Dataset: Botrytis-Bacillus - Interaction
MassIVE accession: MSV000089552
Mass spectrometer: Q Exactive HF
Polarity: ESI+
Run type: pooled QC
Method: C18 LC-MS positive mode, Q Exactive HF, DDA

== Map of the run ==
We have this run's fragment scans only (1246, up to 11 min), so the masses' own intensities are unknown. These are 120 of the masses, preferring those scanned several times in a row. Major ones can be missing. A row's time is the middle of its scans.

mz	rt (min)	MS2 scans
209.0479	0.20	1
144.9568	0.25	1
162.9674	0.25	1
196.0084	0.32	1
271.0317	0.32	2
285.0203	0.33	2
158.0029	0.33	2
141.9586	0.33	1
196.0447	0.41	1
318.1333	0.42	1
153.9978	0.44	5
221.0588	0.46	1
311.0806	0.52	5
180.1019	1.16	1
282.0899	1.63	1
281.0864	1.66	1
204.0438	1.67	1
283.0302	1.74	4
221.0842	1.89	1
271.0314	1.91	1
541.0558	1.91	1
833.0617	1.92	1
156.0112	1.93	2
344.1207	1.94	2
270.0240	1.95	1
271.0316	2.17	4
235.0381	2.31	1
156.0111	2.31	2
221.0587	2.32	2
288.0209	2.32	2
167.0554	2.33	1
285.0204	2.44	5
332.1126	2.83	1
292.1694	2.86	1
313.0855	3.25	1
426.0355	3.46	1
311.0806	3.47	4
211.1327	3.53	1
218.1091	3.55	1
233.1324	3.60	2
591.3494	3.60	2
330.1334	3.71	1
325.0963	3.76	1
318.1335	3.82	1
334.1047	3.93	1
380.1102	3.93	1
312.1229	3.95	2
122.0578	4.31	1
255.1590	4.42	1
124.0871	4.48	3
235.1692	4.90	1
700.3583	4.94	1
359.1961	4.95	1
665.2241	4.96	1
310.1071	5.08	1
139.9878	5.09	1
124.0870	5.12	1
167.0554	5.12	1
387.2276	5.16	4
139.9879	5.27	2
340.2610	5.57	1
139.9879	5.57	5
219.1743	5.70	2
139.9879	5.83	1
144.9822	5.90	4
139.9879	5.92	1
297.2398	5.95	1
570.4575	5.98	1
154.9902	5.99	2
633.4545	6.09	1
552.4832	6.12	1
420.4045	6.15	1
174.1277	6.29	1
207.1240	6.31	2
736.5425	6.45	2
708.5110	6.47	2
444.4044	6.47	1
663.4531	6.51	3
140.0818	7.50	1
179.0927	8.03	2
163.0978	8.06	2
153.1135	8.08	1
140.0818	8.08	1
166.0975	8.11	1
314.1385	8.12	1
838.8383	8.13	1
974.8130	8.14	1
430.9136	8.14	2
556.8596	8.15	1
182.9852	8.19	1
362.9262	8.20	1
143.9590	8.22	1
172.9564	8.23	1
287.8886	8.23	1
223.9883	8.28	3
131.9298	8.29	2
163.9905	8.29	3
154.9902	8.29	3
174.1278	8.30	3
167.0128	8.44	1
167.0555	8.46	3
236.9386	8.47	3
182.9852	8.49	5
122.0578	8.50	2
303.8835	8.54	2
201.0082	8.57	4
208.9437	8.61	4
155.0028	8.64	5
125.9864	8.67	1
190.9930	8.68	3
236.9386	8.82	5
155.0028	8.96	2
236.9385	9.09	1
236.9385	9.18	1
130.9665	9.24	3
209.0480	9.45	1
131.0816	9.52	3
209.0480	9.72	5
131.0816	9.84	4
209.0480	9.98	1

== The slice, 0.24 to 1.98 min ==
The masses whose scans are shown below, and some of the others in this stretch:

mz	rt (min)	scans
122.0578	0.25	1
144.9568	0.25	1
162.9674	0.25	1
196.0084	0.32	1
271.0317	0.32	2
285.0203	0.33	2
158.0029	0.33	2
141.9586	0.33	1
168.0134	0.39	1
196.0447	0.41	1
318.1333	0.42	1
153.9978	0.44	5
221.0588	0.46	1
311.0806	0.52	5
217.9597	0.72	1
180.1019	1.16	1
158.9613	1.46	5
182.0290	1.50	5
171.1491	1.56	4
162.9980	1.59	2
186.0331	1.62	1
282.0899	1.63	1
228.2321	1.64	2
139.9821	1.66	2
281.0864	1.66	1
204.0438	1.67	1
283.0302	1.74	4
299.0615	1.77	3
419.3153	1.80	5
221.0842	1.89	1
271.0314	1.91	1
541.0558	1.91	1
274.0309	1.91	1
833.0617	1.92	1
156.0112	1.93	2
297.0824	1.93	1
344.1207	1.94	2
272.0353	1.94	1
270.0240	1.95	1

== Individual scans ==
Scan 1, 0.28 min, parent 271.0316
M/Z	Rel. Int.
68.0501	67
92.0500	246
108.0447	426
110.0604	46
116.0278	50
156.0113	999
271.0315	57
Neutral formula C9H10N4O2S2 ([M+H]+); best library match sulfamethizole, SMILES Cc1nnc(NS(=O)(=O)c2ccc(N)cc2)s1. (Benzenoids > Benzene and substituted derivatives).
Peaks:
- 68.0501 C4H6N+
- 92.0500 C6H6N+ from *c1ccc(N)cc1
- 108.0447 C6H6NO+
- 110.0604 C6H8NO+
- 116.0278 C3H6N3S+
- 156.0113 C6H6NO2S+ from *S(=O)(=O)c1ccc(N)cc1
- 271.0315 precursor

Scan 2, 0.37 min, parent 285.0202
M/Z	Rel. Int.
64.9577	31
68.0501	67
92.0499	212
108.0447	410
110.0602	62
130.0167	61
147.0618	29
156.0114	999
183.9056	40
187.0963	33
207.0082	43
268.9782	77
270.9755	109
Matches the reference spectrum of Sulfachloropyridazine. Formula C10H9ClN4O2S, ion [M+H]+, structure Nc1ccc(S(=O)(=O)Nc2ccc(Cl)nn2)cc1. Regioisomers cannot be ruled out by MS2. Compound class: Benzenoids / Benzene and substituted derivatives.
Peaks:
- 68.0501 C4H6N+
- 92.0499 C6H6N+ from *c1ccc(N)cc1
- 108.0447 C6H6NO+
- 110.0602 C6H8NO+
- 130.0167 C4H5ClN3+ from *Nc1ccc(Cl)nn1
- 156.0114 C6H6NO2S+ from *S(=O)(=O)c1ccc(N)cc1

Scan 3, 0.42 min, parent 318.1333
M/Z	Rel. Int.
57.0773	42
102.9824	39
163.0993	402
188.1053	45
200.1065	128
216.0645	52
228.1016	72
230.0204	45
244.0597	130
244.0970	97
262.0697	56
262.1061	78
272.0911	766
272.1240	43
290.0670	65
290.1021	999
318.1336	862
C17H20NO5+; most likely C17H19NO5 as [M+H]+. No structure assigned. Confidence 0.84.
Peaks:
- 163.0993 C10H13NO+•
- 200.1065 C13H14NO+
- 228.1016 C14H14NO2+ loss of C3H6O3
- 244.0597 C13H10NO4+ loss of C4H10O
- 244.0970 C14H14NO3+ loss of C3H6O2
- 272.0911 C15H14NO4+ loss of C2H6O
- 290.1021 C15H16NO5+ loss of C2H4
- 318.1336 precursor

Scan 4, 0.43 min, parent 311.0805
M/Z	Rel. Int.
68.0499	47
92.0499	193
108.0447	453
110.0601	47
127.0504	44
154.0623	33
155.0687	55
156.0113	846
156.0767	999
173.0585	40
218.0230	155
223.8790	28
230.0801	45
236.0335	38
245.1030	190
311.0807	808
Sulfadimethoxine, C12H14N4O4S, [M+H]+, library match (level 2). SMILES COc1nc(NS(=O)(=O)c2ccc(N)cc2)cc(OC)n1 Could also be Sulfadoxine (COc1ncnc(NS(=O)(=O)c2ccc(N)cc2)c1OC).
Peaks:
- 92.0499 C6H6N+
- 108.0447 C6H6NO+
- 110.0601 C6H8NO+
- 127.0504 C5H7N2O2+
- 156.0113 C6H6NO2S+
- 156.0767 C6H10N3O2+
- 218.0230 C6H8N3O4S+ loss of C6H7N
- 245.1030 C12H13N4O2+ loss of H2O2S
- 311.0807 precursor

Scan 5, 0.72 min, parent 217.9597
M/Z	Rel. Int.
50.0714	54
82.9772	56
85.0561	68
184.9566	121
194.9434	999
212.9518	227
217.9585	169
Reads as inorganic or metal-containing ion. Confidence 0.80.

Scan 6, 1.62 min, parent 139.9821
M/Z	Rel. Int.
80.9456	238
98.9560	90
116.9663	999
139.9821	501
Reads as inorganic or metal-containing ion. This scan alone may not settle the call. Confidence 0.78.

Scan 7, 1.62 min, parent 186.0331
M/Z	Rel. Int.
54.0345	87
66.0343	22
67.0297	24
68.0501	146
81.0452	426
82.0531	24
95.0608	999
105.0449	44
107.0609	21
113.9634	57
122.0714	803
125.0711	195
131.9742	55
The ion is C6H8N3O2S+. Confidence 1.00.
Peaks:
- 54.0345 C3H4N+
- 68.0501 C4H6N+
- 81.0452 C4H5N2+
- 95.0608 C5H7N2+ loss of CHNO2S
- 105.0449 C6H5N2+ loss of H3NO2S
- 122.0714 C6H8N3+ loss of O2S

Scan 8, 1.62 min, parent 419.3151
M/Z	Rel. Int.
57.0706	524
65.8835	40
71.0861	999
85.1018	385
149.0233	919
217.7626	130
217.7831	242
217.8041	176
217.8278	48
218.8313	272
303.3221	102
C26H43O4+; most likely C26H42O4 as [M+H]+. No structure assigned. Confidence 0.95. Class: Benzene and substituted derivatives.
Peaks:
- 57.0706 C4H9+
- 71.0861 C5H11+
- 85.1018 C6H13+
- 149.0233 C8H5O3+

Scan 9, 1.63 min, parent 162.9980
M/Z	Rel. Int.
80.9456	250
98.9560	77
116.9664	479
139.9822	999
Reads as inorganic or metal-containing ion. Confidence 0.80.

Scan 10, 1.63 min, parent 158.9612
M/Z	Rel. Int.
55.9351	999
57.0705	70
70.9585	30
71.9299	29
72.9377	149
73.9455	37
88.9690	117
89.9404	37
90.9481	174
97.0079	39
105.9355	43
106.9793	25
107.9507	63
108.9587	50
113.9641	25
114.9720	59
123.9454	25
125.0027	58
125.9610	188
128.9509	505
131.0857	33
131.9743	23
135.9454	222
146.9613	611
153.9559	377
Reads as inorganic or metal-containing ion. Confidence 0.80.

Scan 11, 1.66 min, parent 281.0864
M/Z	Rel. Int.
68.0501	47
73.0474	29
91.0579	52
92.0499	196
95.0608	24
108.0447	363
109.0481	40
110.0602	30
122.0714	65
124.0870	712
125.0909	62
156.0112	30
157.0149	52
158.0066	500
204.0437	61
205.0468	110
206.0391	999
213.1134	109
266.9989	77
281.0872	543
Fragments with one fitting formula: 124.0870 C6H10N3+, 122.0714 C6H8N3+, 108.0447 C6H6NO+. No formula scored well. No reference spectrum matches.

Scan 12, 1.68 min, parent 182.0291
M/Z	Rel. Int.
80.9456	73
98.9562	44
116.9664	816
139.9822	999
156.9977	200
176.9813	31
Reads as inorganic or metal-containing ion. Confidence 0.80.

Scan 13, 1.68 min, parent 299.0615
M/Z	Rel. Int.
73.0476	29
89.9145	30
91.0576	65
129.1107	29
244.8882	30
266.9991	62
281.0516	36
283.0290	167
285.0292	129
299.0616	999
Reads as metal adduct ion. Confidence 0.52.

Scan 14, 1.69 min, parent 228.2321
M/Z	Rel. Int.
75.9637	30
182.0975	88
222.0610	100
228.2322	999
The ion is C14H30NO+. This scan alone may not settle the call.

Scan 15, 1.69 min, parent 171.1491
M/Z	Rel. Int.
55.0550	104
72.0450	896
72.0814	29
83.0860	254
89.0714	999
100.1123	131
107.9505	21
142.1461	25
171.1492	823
C9H19N2O+; most likely C9H18N2O as [M+H]+. No structure assigned. Confidence 0.90.
Peaks:
- 55.0550 C4H7+
- 72.0450 C3H6NO+ loss of C6H13N
- 83.0860 C6H11+ loss of C3H8N2O
- 89.0714 C3H9N2O+ loss of C6H10
- 100.1123 C6H14N+ loss of C3H5NO
- 171.1492 precursor
Structure candidates for C9H18N2O [M+H]+, most likely first:
- 3-Cyclohexyl-1,1-dimethylurea, CN(C)C(=O)NC1CCCCC1: 0.28
- other: 0.72

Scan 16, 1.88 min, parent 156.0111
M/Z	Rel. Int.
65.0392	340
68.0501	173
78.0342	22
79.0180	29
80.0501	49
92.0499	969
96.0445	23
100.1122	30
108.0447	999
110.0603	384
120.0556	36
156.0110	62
[M+H-H2O]+ of C6H7NO3S: Sulfanilic acid, Nc1ccc(S(=O)(=O)O)cc1. Confidence 0.99. Class: Benzene and substituted derivatives.
Peaks:
- 65.0392 C5H5+ loss of CHNO2S
- 68.0501 C4H6N+ loss of C2O2S
- 80.0501 C5H6N+ loss of CO2S
- 92.0499 C6H6N+ from *c1ccc(N)cc1
- 108.0447 C6H6NO+ loss of OS
- 156.0110 precursor
Structure candidates for C6H7NO3S [M+H-H2O]+, most likely first:
- Sulfanilic acid, Nc1ccc(S(=O)(=O)O)cc1: 0.99
- other: 0.01

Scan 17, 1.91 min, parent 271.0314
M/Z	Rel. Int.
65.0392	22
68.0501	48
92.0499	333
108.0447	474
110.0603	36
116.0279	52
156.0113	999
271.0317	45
C9H10N4O2S2, seen as [M+H]+. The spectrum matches sulfamethizole, Cc1nnc(NS(=O)(=O)c2ccc(N)cc2)s1 (MSI level 2). Isomers are not excluded.
Peaks:
- 65.0392 C5H5+
- 68.0501 C4H6N+
- 92.0499 C6H6N+ from *c1ccc(N)cc1
- 108.0447 C6H6NO+
- 110.0603 C6H8NO+
- 116.0279 C3H6N3S+
- 156.0113 C6H6NO2S+ from *S(=O)(=O)c1ccc(N)cc1
- 271.0317 precursor

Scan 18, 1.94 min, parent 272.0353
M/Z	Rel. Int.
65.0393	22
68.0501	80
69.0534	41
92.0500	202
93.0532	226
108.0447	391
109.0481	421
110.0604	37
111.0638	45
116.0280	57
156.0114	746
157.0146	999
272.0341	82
[M+H]+ of C9H10N4O2S2, probably sulfamethizole, Cc1nnc(NS(=O)(=O)c2ccc(N)cc2)s1. The selected precursor is its M+1 isotope peak. Confidence 0.80.

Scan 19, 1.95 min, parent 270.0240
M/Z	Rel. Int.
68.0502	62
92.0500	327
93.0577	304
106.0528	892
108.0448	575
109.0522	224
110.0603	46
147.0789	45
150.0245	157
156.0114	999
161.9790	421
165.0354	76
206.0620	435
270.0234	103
Fragments with one fitting formula: 108.0448 C6H6NO+. No formula scored well. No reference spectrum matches.

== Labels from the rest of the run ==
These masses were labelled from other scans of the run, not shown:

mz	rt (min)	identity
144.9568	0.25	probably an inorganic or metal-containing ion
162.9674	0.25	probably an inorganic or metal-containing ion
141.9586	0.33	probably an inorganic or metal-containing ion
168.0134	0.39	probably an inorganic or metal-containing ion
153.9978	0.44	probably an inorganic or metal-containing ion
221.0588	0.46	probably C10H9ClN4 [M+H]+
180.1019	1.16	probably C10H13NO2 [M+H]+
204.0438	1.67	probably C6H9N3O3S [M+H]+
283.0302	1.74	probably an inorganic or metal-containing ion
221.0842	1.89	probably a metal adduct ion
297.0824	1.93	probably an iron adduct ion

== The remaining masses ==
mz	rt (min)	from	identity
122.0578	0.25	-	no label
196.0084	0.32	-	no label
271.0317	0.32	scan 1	putatively sulfamethizole, C9H10N4O2S2 [M+H]+, often an added standard
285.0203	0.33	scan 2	putatively Sulfachloropyridazine, C10H9ClN4O2S [M+H]+, often an added standard
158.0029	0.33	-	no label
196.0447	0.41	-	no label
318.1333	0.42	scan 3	probably C17H19NO5 [M+H]+
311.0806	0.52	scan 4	putatively Sulfadimethoxine or an isomer, C12H14N4O4S [M+H]+, often an added standard
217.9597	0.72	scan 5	probably an inorganic or metal-containing ion
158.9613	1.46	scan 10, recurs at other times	probably an inorganic or metal-containing ion (perhaps background, or a peak's tail)
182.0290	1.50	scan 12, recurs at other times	probably an inorganic or metal-containing ion (perhaps background, or a peak's tail)
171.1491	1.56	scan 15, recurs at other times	probably C9H18N2O [M+H]+ (perhaps background, or a peak's tail)
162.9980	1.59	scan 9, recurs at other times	probably an inorganic or metal-containing ion (perhaps background, or a peak's tail)
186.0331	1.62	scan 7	C6H8N3O2S+
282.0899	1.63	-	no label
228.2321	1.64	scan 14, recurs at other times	probably C14H30NO+ (perhaps background, or a peak's tail)
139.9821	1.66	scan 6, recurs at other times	probably an inorganic or metal-containing ion (perhaps background, or a peak's tail)
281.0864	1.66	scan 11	no label
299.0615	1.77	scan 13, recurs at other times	probably a metal adduct ion (perhaps background, or a peak's tail)
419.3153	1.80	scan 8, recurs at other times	probably C26H42O4 [M+H]+ (perhaps background, or a peak's tail)
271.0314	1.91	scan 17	putatively sulfamethizole, C9H10N4O2S2 [M+H]+, often an added standard
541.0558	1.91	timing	probably [2M+H]+ of the molecule that gives 271.0314 (putatively sulfamethizole), often an added standard
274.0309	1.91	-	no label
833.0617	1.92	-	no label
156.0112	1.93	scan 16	Sulfanilic acid, C6H7NO3S [M+H-H2O]+, usually a lab contaminant
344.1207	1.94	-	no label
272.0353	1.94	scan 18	perhaps an isotope peak of C9H11N4O2S2+
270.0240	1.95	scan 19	no label

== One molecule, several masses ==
- At 1.91 min, 2 masses probably come from one molecule, putatively sulfamethizole (C9H10N4O2S2), often an added standard: 271.0314 [M+H]+ and 541.0558 [2M+H]+.